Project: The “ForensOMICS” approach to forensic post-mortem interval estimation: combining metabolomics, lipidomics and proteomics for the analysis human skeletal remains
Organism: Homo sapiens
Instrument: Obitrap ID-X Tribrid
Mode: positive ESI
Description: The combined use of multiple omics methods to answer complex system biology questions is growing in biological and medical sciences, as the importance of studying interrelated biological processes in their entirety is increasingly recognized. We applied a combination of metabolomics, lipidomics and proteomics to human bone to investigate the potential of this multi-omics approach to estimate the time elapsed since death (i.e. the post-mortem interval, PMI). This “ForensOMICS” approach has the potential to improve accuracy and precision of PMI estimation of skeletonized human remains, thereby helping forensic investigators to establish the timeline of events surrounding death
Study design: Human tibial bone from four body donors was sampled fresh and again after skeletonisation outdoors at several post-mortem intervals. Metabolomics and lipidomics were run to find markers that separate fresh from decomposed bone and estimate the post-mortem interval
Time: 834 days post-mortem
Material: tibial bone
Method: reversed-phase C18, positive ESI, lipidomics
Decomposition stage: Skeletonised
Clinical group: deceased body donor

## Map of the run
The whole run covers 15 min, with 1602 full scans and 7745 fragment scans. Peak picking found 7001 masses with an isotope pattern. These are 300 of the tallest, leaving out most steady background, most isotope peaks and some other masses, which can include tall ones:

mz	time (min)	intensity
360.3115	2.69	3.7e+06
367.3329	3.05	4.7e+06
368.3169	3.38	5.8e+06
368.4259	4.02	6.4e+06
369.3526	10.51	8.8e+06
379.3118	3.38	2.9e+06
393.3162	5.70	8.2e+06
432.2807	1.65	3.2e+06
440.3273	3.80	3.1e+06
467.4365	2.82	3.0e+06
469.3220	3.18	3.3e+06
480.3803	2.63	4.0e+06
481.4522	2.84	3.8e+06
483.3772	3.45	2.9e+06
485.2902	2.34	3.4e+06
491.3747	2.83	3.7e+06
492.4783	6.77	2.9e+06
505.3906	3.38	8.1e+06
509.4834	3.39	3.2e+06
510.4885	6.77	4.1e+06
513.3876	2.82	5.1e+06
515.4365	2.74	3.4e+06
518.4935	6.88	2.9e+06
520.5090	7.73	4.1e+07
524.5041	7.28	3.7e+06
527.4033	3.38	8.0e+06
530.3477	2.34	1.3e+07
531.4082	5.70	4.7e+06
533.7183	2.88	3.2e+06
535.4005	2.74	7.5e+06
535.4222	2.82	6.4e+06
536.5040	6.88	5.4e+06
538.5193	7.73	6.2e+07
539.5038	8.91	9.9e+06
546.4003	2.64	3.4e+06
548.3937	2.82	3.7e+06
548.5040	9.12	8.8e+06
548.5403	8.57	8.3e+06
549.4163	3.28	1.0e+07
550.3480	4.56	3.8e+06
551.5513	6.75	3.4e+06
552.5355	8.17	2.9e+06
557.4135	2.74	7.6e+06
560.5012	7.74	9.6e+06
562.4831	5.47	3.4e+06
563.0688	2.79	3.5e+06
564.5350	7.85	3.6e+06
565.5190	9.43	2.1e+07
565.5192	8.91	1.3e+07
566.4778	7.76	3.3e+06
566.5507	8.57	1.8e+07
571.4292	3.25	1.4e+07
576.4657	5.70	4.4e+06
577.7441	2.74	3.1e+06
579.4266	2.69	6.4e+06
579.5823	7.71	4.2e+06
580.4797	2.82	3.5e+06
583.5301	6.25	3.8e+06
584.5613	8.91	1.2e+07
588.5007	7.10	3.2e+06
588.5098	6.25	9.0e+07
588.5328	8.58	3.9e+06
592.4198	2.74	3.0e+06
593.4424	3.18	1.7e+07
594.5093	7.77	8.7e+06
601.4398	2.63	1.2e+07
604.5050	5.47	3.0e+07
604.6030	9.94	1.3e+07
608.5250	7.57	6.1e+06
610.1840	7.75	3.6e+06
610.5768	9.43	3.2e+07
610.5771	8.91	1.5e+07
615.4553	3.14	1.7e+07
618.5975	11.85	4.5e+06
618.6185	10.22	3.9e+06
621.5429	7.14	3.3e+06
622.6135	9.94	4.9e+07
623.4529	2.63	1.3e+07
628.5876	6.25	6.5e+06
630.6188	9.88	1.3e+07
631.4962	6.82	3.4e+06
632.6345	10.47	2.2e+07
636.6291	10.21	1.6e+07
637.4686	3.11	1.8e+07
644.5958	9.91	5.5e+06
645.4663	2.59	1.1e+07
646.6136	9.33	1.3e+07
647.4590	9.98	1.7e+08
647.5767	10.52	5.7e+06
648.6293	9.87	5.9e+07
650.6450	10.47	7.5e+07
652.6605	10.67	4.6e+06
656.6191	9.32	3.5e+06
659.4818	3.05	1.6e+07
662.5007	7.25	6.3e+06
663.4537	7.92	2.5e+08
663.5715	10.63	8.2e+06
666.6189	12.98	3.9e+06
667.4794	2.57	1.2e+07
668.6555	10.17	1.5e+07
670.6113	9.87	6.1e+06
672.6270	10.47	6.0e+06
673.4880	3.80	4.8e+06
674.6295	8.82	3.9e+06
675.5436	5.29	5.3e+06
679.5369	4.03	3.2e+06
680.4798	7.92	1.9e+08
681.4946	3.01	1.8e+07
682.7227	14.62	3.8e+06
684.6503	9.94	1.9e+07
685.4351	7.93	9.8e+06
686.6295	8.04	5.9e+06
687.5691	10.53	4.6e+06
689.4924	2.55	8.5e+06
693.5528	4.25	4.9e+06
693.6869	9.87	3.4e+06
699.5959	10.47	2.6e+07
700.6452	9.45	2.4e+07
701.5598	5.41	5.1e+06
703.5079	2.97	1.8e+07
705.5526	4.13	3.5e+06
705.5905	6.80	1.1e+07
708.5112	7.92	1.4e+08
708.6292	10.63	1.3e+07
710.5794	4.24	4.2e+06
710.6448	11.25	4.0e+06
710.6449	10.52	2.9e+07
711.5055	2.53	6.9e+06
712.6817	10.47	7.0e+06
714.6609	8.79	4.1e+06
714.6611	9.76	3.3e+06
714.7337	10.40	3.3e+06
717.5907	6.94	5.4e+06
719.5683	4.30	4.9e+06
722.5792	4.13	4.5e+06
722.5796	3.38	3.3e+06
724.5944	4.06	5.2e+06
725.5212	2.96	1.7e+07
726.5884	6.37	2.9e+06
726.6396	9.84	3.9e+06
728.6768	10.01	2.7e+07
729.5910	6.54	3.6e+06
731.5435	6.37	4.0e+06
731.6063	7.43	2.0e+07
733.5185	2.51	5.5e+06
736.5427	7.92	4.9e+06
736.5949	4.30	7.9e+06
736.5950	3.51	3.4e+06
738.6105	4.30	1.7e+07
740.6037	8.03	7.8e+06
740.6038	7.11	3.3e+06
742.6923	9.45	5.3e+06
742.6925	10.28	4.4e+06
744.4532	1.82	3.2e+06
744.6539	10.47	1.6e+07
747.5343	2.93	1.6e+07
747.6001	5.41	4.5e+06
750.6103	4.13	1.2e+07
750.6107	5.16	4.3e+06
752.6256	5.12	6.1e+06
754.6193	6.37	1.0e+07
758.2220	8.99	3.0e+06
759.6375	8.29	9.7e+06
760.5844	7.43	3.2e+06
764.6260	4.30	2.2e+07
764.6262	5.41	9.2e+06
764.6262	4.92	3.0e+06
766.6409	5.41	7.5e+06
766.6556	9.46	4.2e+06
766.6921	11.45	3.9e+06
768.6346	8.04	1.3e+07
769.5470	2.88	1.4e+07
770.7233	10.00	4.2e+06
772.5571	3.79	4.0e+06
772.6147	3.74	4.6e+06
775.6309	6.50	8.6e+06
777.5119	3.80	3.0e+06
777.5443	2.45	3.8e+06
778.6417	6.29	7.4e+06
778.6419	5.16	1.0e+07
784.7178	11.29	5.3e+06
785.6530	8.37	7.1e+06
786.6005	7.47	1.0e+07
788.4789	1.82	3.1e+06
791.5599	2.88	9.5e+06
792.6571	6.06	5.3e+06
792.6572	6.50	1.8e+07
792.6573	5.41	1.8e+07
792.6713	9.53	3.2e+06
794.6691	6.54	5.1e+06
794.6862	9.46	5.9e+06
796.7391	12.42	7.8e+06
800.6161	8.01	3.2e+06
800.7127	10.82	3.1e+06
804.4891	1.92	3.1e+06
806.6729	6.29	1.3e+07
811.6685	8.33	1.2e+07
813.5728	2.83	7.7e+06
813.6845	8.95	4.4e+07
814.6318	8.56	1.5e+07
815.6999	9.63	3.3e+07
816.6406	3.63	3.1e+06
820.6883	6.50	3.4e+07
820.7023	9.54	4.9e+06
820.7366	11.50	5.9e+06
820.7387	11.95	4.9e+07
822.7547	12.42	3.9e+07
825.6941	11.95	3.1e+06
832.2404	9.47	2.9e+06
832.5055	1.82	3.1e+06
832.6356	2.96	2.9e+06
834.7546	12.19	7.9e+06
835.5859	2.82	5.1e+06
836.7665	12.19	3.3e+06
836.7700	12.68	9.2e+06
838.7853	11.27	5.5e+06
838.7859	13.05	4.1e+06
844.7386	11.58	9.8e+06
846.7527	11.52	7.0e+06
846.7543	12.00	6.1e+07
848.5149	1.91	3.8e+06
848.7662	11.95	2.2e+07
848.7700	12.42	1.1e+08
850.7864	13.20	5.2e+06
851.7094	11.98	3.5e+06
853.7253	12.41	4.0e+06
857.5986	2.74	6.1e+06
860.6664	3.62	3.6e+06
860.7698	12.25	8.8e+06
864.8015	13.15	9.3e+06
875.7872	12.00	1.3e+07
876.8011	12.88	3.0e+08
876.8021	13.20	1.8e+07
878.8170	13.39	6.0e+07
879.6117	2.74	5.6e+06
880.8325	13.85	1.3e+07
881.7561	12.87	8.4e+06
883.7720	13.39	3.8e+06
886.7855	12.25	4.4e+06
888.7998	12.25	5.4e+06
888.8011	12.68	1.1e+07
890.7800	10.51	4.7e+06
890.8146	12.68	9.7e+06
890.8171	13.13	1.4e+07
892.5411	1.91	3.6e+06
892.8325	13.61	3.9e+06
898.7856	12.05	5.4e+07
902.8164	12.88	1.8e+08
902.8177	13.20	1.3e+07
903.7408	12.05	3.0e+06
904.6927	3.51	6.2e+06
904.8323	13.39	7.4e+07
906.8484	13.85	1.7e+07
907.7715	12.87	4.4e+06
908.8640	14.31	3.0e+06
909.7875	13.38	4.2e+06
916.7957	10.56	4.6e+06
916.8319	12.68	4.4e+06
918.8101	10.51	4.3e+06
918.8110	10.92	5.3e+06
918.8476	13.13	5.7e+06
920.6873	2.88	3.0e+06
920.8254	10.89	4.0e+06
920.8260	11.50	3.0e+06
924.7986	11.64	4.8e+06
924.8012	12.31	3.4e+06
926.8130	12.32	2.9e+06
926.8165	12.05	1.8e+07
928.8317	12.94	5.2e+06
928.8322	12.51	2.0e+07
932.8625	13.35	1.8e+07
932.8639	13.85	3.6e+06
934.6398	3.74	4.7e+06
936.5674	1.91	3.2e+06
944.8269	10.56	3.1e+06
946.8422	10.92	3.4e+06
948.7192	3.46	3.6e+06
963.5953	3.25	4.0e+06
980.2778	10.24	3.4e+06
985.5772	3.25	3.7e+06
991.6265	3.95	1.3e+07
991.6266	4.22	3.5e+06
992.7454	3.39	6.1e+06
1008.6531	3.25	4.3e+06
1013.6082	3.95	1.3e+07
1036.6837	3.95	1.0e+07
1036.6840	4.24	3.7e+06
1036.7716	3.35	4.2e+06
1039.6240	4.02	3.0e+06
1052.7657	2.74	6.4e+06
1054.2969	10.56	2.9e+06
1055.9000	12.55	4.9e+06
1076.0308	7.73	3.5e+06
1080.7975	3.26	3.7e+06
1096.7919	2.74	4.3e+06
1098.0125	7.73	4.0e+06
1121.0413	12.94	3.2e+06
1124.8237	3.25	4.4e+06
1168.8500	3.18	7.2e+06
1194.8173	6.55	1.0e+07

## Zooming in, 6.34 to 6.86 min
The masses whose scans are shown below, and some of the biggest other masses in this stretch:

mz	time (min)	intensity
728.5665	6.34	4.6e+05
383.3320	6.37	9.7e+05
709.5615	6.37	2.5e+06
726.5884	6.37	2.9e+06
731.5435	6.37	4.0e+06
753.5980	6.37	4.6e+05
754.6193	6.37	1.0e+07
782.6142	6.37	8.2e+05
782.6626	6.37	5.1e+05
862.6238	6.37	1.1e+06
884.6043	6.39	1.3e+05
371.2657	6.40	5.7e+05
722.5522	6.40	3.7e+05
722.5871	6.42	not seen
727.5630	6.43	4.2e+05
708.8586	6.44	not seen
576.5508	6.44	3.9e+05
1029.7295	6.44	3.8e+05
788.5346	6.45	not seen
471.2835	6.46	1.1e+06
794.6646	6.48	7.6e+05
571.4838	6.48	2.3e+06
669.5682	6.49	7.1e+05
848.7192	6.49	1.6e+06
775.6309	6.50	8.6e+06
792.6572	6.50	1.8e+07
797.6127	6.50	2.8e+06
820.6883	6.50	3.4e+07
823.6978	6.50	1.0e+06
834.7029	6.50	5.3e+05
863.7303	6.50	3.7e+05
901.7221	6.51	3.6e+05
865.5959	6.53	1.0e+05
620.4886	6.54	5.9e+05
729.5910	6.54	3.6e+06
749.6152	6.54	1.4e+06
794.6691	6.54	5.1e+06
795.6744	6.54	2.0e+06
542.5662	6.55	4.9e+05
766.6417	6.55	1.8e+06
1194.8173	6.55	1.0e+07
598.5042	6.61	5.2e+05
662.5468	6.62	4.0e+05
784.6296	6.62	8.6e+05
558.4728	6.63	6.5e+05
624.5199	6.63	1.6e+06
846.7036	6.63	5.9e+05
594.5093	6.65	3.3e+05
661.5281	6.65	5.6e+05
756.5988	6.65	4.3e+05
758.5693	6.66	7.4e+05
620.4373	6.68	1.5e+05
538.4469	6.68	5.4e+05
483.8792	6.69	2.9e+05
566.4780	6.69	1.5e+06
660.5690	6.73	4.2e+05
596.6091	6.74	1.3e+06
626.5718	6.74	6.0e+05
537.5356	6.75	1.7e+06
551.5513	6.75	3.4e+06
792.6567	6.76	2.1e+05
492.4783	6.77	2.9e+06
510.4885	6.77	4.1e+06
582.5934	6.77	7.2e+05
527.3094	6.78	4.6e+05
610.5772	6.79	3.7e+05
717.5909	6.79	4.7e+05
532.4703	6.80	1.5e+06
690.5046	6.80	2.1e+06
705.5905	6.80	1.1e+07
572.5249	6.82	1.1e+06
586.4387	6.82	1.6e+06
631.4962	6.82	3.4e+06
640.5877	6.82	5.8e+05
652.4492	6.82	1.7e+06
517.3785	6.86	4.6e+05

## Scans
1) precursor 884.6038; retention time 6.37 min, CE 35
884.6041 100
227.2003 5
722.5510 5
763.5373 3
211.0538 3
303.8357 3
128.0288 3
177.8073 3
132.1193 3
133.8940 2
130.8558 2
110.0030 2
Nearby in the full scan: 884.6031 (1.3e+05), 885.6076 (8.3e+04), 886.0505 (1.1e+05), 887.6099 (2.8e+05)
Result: Tentative composition C46H87NNaO13+. A better scan would help confirm this.

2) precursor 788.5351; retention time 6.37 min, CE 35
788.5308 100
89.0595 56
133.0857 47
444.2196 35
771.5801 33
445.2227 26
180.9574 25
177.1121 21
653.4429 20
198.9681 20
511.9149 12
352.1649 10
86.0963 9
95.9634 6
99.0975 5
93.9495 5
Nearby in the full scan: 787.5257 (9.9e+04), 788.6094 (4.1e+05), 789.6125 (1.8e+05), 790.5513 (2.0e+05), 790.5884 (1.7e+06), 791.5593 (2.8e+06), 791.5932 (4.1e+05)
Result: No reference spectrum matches. Formula: undetermined. Low-mass fragments fit 89.0595 C4H9O2+, 86.0963 C5H12N+. Possible markers: 89.0595 (polyethylene glycol unit), 86.0963 (leucine or isoleucine immonium).

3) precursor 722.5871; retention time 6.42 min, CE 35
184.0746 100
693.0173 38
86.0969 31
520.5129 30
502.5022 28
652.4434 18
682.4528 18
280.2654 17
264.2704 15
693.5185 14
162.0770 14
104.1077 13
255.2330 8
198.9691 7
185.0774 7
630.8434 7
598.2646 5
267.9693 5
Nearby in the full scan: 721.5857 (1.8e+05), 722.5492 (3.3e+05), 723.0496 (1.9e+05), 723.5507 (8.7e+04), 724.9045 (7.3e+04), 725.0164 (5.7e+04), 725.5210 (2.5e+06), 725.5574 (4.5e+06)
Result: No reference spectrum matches. Formula: undetermined. Low-mass fragments fit 162.0770 C7H8N5+, 86.0969 C5H12N+.

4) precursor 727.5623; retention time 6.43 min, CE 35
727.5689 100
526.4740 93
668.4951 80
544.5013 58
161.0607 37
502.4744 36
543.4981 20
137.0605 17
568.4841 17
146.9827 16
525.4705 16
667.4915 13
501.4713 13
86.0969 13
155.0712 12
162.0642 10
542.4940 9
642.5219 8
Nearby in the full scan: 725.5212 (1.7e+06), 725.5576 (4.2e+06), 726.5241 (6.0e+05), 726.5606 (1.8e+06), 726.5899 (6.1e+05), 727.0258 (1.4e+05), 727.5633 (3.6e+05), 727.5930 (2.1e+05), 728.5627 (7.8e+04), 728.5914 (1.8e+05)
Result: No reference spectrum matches. Formula: undetermined. Low-mass fragments fit 86.0969 C5H12N+. The spectrum may be mixed.

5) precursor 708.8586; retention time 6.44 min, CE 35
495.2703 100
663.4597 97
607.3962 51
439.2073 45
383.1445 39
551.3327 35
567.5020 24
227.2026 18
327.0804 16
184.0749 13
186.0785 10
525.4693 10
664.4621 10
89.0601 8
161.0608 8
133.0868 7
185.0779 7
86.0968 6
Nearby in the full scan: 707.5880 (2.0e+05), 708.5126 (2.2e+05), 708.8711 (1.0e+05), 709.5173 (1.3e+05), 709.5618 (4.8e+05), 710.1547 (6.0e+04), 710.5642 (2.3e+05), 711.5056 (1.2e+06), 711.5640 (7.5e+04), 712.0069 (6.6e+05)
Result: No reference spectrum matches. Formula: undetermined. Low-mass fragments fit 89.0601 C4H9O2+, 86.0968 C5H12N+.

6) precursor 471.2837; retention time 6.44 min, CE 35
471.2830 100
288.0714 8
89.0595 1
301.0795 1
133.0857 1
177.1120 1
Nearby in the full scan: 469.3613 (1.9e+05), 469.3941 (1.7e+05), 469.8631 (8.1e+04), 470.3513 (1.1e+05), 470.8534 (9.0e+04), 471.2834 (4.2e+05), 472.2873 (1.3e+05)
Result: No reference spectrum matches. Formula: undetermined. Low-mass fragments fit 89.0595 C4H9O2+. Possible markers: 89.0595 (polyethylene glycol unit).

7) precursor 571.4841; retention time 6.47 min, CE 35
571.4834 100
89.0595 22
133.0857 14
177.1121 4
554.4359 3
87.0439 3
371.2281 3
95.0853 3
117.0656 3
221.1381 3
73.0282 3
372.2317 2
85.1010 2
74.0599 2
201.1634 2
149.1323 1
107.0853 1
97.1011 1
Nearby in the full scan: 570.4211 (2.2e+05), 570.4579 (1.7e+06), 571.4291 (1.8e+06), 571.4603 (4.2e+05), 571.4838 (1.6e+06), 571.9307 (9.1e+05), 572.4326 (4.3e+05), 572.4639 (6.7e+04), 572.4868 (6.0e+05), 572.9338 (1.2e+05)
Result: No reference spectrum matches. Formula: undetermined. Low-mass fragments fit 149.1323 C11H17+, 117.0656 C4H9N2O2+, 107.0853 C8H11+, 97.1011 C7H13+, 95.0853 C7H11+, 89.0595 C4H9O2+, 87.0439 C4H7O2+, 85.1010 C6H13+, 74.0599 C3H8NO+, 73.0282 C3H5O2+. Possible markers: 89.0595 (polyethylene glycol unit). The spectrum may be mixed.

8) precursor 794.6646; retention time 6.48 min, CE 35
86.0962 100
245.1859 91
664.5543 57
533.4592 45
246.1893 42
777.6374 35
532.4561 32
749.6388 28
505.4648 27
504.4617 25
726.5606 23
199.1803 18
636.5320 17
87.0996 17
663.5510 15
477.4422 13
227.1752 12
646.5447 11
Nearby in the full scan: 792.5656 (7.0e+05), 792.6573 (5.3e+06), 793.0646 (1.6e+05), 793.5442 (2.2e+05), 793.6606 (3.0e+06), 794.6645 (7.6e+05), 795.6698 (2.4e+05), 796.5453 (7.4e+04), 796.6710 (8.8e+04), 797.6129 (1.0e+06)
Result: Tentative composition C45H86N5O6+. The selected precursor is its M+2 isotope peak.

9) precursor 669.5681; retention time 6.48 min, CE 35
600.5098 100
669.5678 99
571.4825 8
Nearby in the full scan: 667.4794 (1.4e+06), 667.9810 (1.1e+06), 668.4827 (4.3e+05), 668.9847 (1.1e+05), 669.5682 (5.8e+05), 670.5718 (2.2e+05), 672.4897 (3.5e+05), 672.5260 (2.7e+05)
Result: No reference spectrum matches. Candidate ion formulas, none certain: C39H78N2O4P+ 0.16; C41H73N4O3+ 0.15.

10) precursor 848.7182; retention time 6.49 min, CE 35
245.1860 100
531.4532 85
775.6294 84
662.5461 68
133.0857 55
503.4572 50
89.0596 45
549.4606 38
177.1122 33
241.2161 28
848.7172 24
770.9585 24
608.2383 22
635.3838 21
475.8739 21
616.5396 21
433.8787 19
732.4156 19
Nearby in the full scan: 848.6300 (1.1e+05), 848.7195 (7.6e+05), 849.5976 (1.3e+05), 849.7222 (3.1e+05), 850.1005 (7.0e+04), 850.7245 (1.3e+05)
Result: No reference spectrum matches. Formula: undetermined. Low-mass fragments fit 89.0596 C4H9O2+. Possible markers: 89.0596 (polyethylene glycol unit).

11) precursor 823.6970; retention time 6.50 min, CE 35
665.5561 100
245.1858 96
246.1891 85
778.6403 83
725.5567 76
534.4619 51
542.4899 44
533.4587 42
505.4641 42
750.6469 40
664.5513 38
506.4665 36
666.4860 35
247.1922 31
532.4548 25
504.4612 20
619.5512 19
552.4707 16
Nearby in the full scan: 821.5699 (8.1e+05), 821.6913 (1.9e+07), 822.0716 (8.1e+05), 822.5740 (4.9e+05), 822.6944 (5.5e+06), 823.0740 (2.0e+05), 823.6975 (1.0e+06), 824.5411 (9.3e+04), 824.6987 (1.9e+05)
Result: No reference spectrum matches. Formula: undetermined. Mass differences fit C2H7N to 778.6403.

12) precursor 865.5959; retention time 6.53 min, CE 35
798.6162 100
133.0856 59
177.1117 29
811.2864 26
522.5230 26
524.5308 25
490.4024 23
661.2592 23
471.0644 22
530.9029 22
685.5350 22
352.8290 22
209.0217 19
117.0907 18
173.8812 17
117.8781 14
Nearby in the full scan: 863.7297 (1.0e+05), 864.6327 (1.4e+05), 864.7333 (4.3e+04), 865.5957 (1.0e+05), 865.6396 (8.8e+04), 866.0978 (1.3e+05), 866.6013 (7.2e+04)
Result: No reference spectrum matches. Formula: undetermined. Low-mass fragments fit 117.0907 C6H13O2+. The spectrum may be mixed.

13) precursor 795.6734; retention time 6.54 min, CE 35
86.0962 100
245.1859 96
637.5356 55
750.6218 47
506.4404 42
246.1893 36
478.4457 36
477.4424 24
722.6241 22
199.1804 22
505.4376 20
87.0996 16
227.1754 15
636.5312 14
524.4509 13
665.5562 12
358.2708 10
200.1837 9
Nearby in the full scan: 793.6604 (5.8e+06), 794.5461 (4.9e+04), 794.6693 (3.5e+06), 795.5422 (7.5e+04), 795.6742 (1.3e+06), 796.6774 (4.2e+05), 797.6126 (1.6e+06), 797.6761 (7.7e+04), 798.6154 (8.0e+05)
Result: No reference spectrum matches. Formula: undetermined. Low-mass fragments fit 86.0962 C5H12N+. Possible markers: 86.0962 (leucine or isoleucine immonium).

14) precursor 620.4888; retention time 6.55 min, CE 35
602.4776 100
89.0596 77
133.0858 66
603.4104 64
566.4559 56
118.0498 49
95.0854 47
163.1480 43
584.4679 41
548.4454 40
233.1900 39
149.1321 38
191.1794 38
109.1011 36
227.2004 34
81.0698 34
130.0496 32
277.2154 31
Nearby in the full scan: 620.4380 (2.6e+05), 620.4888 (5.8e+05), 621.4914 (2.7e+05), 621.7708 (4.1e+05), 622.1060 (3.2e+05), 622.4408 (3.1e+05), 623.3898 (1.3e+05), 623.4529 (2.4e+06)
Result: Tentative composition C37H66NO6+.
Assigned peaks:
- 81.0698 C6H9+
- 95.0854 C7H11+
- 109.1011 C8H13+
- 118.0498 C4H8NO3+
- 130.0496 C5H8NO3+
- 149.1321 C11H17+
- 163.1480 C12H19+
- 191.1794 C14H23+
- 227.2004 C14H27O2+
- 233.1900 C16H25O+
- 277.2154 C18H29O2+
- 548.4454 C37H58NO2+
- 566.4559 C37H60NO3+
- 584.4679 C37H62NO4+
- 602.4776 C37H64NO5+

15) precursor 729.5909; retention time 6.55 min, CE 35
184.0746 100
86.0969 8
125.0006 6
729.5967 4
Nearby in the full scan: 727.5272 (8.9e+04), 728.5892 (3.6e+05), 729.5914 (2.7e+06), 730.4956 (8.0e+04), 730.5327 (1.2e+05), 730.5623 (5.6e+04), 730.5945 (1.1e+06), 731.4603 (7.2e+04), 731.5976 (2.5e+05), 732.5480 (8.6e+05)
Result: Lipid SM 36:2;O2 (C41H81N2O6P, [M+H]+); chains and positions are not fixed.
Assigned peaks:
- 86.0969 C5H12N+
- 125.0006 C2H6O4P+
- 729.5967 C41H82N2O6P+ (precursor)

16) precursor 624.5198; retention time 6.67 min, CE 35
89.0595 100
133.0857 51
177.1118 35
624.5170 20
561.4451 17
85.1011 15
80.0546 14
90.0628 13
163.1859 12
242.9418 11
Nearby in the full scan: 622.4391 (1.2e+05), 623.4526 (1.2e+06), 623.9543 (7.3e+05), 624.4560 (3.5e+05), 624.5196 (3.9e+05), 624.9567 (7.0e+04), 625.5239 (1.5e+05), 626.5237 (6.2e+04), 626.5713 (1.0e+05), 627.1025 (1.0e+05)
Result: Likely formula C37H66O6 ([M+NH4]+, ion C37H70NO6+). The spectrum may be mixed.
Assigned peaks:
- 85.1011 C6H13+
- 624.5170 C37H70NO6+ (precursor)

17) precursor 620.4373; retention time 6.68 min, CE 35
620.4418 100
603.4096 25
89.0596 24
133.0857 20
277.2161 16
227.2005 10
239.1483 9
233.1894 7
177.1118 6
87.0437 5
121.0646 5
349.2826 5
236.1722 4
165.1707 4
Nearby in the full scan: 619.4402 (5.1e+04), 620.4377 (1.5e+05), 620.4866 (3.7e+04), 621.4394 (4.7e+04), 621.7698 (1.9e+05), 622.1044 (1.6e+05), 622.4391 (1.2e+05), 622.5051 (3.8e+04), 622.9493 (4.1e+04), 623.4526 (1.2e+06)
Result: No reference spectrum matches. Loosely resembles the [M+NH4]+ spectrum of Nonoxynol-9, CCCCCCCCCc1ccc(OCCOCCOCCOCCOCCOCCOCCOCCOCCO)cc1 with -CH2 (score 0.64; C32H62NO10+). Formula: undetermined. Mass differences fit NH3 to 603.4096. Low-mass fragments fit 121.0646 C8H9O+, 89.0596 C4H9O2+, 87.0437 C4H7O2+. Possible markers: 89.0596 (polyethylene glycol unit).

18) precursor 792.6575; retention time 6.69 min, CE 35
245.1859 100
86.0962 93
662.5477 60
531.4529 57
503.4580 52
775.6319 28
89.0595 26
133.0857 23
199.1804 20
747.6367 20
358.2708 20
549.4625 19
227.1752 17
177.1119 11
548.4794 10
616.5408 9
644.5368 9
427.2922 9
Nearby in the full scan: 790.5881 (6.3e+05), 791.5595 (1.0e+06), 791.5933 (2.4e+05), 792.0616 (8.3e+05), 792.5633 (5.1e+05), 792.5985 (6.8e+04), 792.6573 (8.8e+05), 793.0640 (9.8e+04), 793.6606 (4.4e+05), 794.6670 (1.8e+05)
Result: Likely formula C45H82N4O6 ([M+NH4]+, ion C45H86N5O6+). The spectrum may be mixed.
Assigned peaks:
- 86.0962 C5H12N+
- 199.1804 C11H23N2O+
- 227.1752 C12H23N2O2+
- 245.1859 C12H25N2O3+
- 503.4580 C32H59N2O2+
- 531.4529 C33H59N2O3+
- 549.4625 C33H61N2O4+
- 616.5408 C38H70N3O3+
- 747.6367 C44H83N4O5+
- 775.6319 C45H83N4O6+

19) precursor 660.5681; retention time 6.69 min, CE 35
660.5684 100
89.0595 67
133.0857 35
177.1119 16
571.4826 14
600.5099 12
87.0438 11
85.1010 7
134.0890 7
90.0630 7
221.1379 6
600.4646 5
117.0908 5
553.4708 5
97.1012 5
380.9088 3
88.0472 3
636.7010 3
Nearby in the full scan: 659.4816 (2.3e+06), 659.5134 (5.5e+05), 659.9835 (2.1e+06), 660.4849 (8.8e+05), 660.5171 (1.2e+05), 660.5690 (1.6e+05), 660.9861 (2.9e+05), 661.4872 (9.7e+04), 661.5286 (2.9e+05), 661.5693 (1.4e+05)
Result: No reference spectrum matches. Formula: undetermined. Low-mass fragments fit 117.0908 C6H13O2+, 97.1012 C7H13+, 89.0595 C4H9O2+, 87.0438 C4H7O2+, 85.1010 C6H13+. Possible markers: 89.0595 (polyethylene glycol unit). The spectrum may be mixed.

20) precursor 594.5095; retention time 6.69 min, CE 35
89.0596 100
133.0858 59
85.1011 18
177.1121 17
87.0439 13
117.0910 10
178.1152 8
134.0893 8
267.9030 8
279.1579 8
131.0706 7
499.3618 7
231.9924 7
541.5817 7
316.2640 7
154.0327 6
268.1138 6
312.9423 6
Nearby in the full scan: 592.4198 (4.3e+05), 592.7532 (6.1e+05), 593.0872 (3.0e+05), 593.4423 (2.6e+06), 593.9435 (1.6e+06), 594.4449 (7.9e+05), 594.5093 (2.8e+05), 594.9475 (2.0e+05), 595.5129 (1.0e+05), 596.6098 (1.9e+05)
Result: Likely formula C36H64O5 ([M+NH4]+, ion C36H68NO5+). A better scan would help confirm this. The spectrum may be mixed.
Assigned peaks:
- 85.1011 C6H13+
- 87.0439 C4H7O2+
- 117.0910 C6H13O2+
- 131.0706 C6H11O3+
- 279.1579 C16H23O4+
- 316.2640 C21H34NO+

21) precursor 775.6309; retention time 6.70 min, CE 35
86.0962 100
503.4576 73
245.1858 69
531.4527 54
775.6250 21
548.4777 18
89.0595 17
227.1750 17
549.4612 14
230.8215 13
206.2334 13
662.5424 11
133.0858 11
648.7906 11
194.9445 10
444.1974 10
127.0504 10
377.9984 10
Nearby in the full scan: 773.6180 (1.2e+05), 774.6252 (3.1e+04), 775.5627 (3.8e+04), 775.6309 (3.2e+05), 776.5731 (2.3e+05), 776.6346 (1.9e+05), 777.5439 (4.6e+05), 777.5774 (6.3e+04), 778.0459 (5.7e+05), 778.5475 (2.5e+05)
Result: Elutes with scan 18, and together they fit one molecule, C45H82N4O6, as [M+NH4]+ there and [M+H]+ here. The ion is then C45H83N4O6+.
Assigned peaks:
- 86.0962 C5H12N+
- 127.0504 C5H7N2O2+
- 227.1750 C12H23N2O2+
- 245.1858 C12H25N2O3+
- 503.4576 C32H59N2O2+
- 531.4527 C33H59N2O3+
- 548.4777 C33H62N3O3+
- 549.4612 C33H61N2O4+
- 775.6250 C45H83N4O6+ (precursor)

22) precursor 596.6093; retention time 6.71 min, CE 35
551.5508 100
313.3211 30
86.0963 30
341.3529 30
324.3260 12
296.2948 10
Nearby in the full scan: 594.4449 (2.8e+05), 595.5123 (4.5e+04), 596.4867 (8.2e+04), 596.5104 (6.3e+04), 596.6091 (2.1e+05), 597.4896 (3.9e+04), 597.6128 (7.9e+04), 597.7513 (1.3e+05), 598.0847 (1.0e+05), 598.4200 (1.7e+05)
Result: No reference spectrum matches. Candidate ion formulas, none certain: C37H78N3O2+ 0.79. Under C37H78N3O2+: peaks explained: 551.5508 C35H71N2O2+, 341.3529 C21H45N2O+, 324.3260 C21H42NO+, 313.3211 C19H41N2O+, 296.2948 C19H38NO+, 86.0963 C5H12N+. Mass differences fit C2H7N to 551.5508.

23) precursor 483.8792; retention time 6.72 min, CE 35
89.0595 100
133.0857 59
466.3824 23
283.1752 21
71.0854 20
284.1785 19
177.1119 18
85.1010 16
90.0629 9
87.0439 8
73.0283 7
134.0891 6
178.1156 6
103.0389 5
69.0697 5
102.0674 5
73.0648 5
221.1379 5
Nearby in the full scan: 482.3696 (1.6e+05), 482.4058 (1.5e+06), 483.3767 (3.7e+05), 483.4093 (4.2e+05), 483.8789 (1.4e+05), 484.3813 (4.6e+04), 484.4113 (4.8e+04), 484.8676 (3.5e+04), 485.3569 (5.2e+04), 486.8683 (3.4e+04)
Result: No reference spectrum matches. Formula: undetermined. Low-mass fragments fit 89.0595 C4H9O2+, 87.0439 C4H7O2+, 85.1010 C6H13+, 73.0283 C3H5O2+, 71.0854 C5H11+. Possible markers: 89.0595 (polyethylene glycol unit). The spectrum may be mixed.

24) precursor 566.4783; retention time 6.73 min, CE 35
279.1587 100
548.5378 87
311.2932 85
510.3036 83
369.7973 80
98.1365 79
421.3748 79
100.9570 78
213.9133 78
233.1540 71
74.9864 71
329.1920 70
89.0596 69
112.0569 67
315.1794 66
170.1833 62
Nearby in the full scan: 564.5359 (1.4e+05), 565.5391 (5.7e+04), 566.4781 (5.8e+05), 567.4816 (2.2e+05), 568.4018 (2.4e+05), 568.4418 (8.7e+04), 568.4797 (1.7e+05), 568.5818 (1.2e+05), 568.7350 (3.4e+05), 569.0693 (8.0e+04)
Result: Tentative composition C34H64NO5+. A better scan would help confirm this. Some main peaks are unassigned, so the spectrum may be mixed.

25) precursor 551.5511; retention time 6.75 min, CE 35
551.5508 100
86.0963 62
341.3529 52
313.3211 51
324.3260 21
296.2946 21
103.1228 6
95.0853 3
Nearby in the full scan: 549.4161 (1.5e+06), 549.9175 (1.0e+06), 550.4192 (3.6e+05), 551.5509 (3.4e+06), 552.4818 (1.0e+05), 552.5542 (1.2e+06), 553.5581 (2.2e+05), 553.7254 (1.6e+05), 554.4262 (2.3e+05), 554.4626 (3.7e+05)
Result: Likely formula C35H70N2O2 ([M+H]+, ion C35H71N2O2+).
Assigned peaks:
- 86.0963 C5H12N+
- 95.0853 C7H11+
- 103.1228 C5H15N2+
- 296.2946 C19H38NO+
- 313.3211 C19H41N2O+
- 324.3260 C21H42NO+
- 341.3529 C21H45N2O+
- 551.5508 C35H71N2O2+ (precursor)
Candidates for C35H70N2O2 [M+H]+, with the chance of each:
- 18% CCCCCCCCCCCCCCCC(=O)NCCCCCNC(=O)CCCCCCCCCCCCC (in silico)
- 82% something else

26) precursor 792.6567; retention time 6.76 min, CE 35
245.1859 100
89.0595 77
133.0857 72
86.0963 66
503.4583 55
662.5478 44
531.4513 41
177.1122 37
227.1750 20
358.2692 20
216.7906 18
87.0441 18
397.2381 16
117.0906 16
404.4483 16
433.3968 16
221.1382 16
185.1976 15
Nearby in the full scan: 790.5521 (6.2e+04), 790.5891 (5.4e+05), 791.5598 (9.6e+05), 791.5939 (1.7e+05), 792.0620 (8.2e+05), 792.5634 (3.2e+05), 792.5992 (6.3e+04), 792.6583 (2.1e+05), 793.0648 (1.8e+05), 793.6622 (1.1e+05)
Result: Tentative composition C45H86N5O6+. A better scan would help confirm this. The spectrum may be mixed.
Assigned peaks:
- 86.0963 C5H12N+
- 87.0441 C4H7O2+
- 117.0906 C6H13O2+
- 227.1750 C12H23N2O2+
- 245.1859 C12H25N2O3+
- 358.2692 C18H36N3O4+
- 503.4583 C32H59N2O2+
- 531.4513 C33H59N2O3+

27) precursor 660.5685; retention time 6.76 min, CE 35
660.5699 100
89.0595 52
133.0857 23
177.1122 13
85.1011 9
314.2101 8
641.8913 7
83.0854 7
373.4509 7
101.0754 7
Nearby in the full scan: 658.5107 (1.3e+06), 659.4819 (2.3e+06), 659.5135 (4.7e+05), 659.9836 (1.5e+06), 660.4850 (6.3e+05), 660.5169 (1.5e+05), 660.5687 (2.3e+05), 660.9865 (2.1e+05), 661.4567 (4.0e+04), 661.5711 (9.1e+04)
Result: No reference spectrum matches. Formula: undetermined. Low-mass fragments fit 89.0595 C4H9O2+, 85.1011 C6H13+, 83.0854 C6H11+. Possible markers: 89.0595 (polyethylene glycol unit). The spectrum may be mixed.

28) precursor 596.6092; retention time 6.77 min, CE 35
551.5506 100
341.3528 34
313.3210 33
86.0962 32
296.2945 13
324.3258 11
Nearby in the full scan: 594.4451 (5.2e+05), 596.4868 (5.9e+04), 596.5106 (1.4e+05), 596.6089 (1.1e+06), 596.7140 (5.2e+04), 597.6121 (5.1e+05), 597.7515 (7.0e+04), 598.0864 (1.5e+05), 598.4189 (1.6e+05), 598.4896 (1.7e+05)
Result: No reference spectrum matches. Candidate ion formulas, none certain: C37H78N3O2+ 0.52. Under C37H78N3O2+: fragment formulas: 551.5506 C35H71N2O2+, 341.3528 C21H45N2O+, 324.3258 C21H42NO+, 313.3210 C19H41N2O+, 296.2945 C19H38NO+, 86.0962 C5H12N+. Mass differences fit C2H7N to 551.5506.

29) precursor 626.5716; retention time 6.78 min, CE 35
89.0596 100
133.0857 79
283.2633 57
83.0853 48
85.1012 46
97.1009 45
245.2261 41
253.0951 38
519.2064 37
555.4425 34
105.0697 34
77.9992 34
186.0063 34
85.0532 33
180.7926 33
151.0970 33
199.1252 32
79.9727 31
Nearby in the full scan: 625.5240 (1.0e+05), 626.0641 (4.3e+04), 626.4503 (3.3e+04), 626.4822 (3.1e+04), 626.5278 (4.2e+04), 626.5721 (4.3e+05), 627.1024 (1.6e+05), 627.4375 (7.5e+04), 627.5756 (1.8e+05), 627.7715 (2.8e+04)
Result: Tentative composition C38H76NO5+.
Assigned peaks:
- 83.0853 C6H11+
- 85.1012 C6H13+
- 97.1009 C7H13+
- 105.0697 C8H9+
- 151.0970 C6H15O4+
- 245.2261 C18H29+
- 283.2633 C18H35O2+

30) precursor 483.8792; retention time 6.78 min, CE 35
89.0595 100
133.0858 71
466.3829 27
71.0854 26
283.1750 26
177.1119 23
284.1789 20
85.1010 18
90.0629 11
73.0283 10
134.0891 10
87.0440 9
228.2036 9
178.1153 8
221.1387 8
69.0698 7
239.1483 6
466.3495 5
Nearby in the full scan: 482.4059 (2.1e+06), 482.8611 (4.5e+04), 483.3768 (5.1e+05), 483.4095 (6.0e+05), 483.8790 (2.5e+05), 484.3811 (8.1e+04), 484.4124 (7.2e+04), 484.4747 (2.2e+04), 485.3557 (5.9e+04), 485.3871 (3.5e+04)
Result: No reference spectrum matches. Formula: undetermined. Low-mass fragments fit 89.0595 C4H9O2+, 87.0440 C4H7O2+, 85.1010 C6H13+, 73.0283 C3H5O2+, 71.0854 C5H11+, 69.0698 C5H9+. Possible markers: 89.0595 (polyethylene glycol unit). The spectrum may be mixed.

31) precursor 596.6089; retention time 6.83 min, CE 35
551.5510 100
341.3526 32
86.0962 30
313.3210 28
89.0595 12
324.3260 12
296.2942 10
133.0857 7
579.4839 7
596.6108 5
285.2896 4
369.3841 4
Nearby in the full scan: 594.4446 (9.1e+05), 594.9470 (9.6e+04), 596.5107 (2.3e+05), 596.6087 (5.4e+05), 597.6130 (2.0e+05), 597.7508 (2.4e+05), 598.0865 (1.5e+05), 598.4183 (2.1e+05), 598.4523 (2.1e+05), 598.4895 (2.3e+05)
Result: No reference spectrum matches. Candidate ion formulas, none certain: C37H78N3O2+ 0.32. Mass differences fit C2H7N to 551.5510. Low-mass fragments fit 89.0595 C4H9O2+, 86.0962 C5H12N+. Possible markers: 86.0962 (leucine or isoleucine immonium).

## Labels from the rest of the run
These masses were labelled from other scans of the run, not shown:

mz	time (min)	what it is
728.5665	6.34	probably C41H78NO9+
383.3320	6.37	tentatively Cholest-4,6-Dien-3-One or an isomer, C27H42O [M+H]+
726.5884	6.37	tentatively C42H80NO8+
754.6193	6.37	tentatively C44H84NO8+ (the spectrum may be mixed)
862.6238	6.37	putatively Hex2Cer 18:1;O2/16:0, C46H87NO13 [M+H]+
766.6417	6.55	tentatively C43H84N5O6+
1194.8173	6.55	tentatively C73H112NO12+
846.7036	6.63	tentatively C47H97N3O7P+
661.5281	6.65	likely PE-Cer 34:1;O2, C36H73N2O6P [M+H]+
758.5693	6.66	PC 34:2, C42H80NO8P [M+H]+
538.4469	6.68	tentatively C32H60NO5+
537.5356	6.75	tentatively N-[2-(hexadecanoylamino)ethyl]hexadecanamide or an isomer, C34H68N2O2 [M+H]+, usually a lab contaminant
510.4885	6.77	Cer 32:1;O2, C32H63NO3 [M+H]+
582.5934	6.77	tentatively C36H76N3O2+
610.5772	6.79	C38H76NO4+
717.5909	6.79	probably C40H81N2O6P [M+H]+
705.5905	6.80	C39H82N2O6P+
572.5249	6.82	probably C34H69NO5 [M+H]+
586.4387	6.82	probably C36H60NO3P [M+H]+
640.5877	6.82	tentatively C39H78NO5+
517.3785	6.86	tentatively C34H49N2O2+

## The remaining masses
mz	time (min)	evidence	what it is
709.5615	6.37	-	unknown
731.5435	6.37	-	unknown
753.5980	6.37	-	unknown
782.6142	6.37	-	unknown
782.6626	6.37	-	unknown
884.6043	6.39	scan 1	tentatively C46H87NNaO13+
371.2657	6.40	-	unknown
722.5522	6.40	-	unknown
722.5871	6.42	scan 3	unknown
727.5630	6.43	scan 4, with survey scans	probably an isotope peak of 725.5576
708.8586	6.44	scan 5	unknown
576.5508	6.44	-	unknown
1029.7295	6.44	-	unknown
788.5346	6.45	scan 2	unknown
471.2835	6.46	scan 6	unknown
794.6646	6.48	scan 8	perhaps an isotope peak of C45H86N5O6+
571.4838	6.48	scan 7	unknown
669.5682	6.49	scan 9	unknown
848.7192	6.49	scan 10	unknown
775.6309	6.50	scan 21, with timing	probably [M+H]+ of the molecule that gives 792.6572 (C45H82N4O6)
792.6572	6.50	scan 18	probably C45H82N4O6 [M+NH4]+ (the spectrum may be mixed)
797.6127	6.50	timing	probably [M+Na]+ of the molecule that gives 792.6572 (C45H82N4O6)
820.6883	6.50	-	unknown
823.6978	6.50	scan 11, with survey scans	probably an isotope peak of 820.6883
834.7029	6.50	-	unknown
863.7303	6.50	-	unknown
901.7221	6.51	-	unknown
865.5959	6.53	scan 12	unknown
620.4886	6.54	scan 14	tentatively C37H66NO6+
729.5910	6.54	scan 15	SM 36:2;O2, C41H81N2O6P [M+H]+
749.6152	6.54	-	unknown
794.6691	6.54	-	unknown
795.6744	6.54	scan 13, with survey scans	probably an isotope peak of 794.6691
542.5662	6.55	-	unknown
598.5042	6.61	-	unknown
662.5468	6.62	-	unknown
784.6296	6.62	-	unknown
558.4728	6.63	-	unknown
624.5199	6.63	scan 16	probably C37H66O6 [M+NH4]+ (the spectrum may be mixed)
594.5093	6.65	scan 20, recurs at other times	probably C36H64O5 [M+NH4]+ (the spectrum may be mixed) (perhaps background, or a peak's tail)
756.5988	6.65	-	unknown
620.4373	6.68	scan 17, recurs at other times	unknown (perhaps background, or a peak's tail)
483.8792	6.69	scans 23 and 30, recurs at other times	unknown (perhaps background, or a peak's tail)
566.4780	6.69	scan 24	tentatively C34H64NO5+ (the spectrum may be mixed)
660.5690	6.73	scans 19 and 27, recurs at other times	unknown (perhaps background, or a peak's tail)
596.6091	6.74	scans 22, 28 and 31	unknown
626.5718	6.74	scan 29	tentatively C38H76NO5+
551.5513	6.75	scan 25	probably C35H70N2O2 [M+H]+
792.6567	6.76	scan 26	tentatively C45H86N5O6+ (the spectrum may be mixed)
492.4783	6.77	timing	probably [M+H-H2O]+ of the molecule that gives 510.4885 (Cer 32:1;O2)
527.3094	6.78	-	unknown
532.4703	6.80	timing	probably [M+Na]+ of the molecule that gives 510.4885 (Cer 32:1;O2)
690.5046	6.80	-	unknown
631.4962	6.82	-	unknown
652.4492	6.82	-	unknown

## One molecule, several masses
- At 6.50 min, 3 masses probably come from one molecule, C45H82N4O6: 792.6572 [M+NH4]+, 775.6309 [M+H]+ and 797.6127 [M+Na]+.
- At 6.77 min, 3 masses probably come from one molecule, Cer 32:1;O2 (C32H63NO3): 510.4885 [M+H]+, 532.4703 [M+Na]+ and 492.4783 [M+H-H2O]+.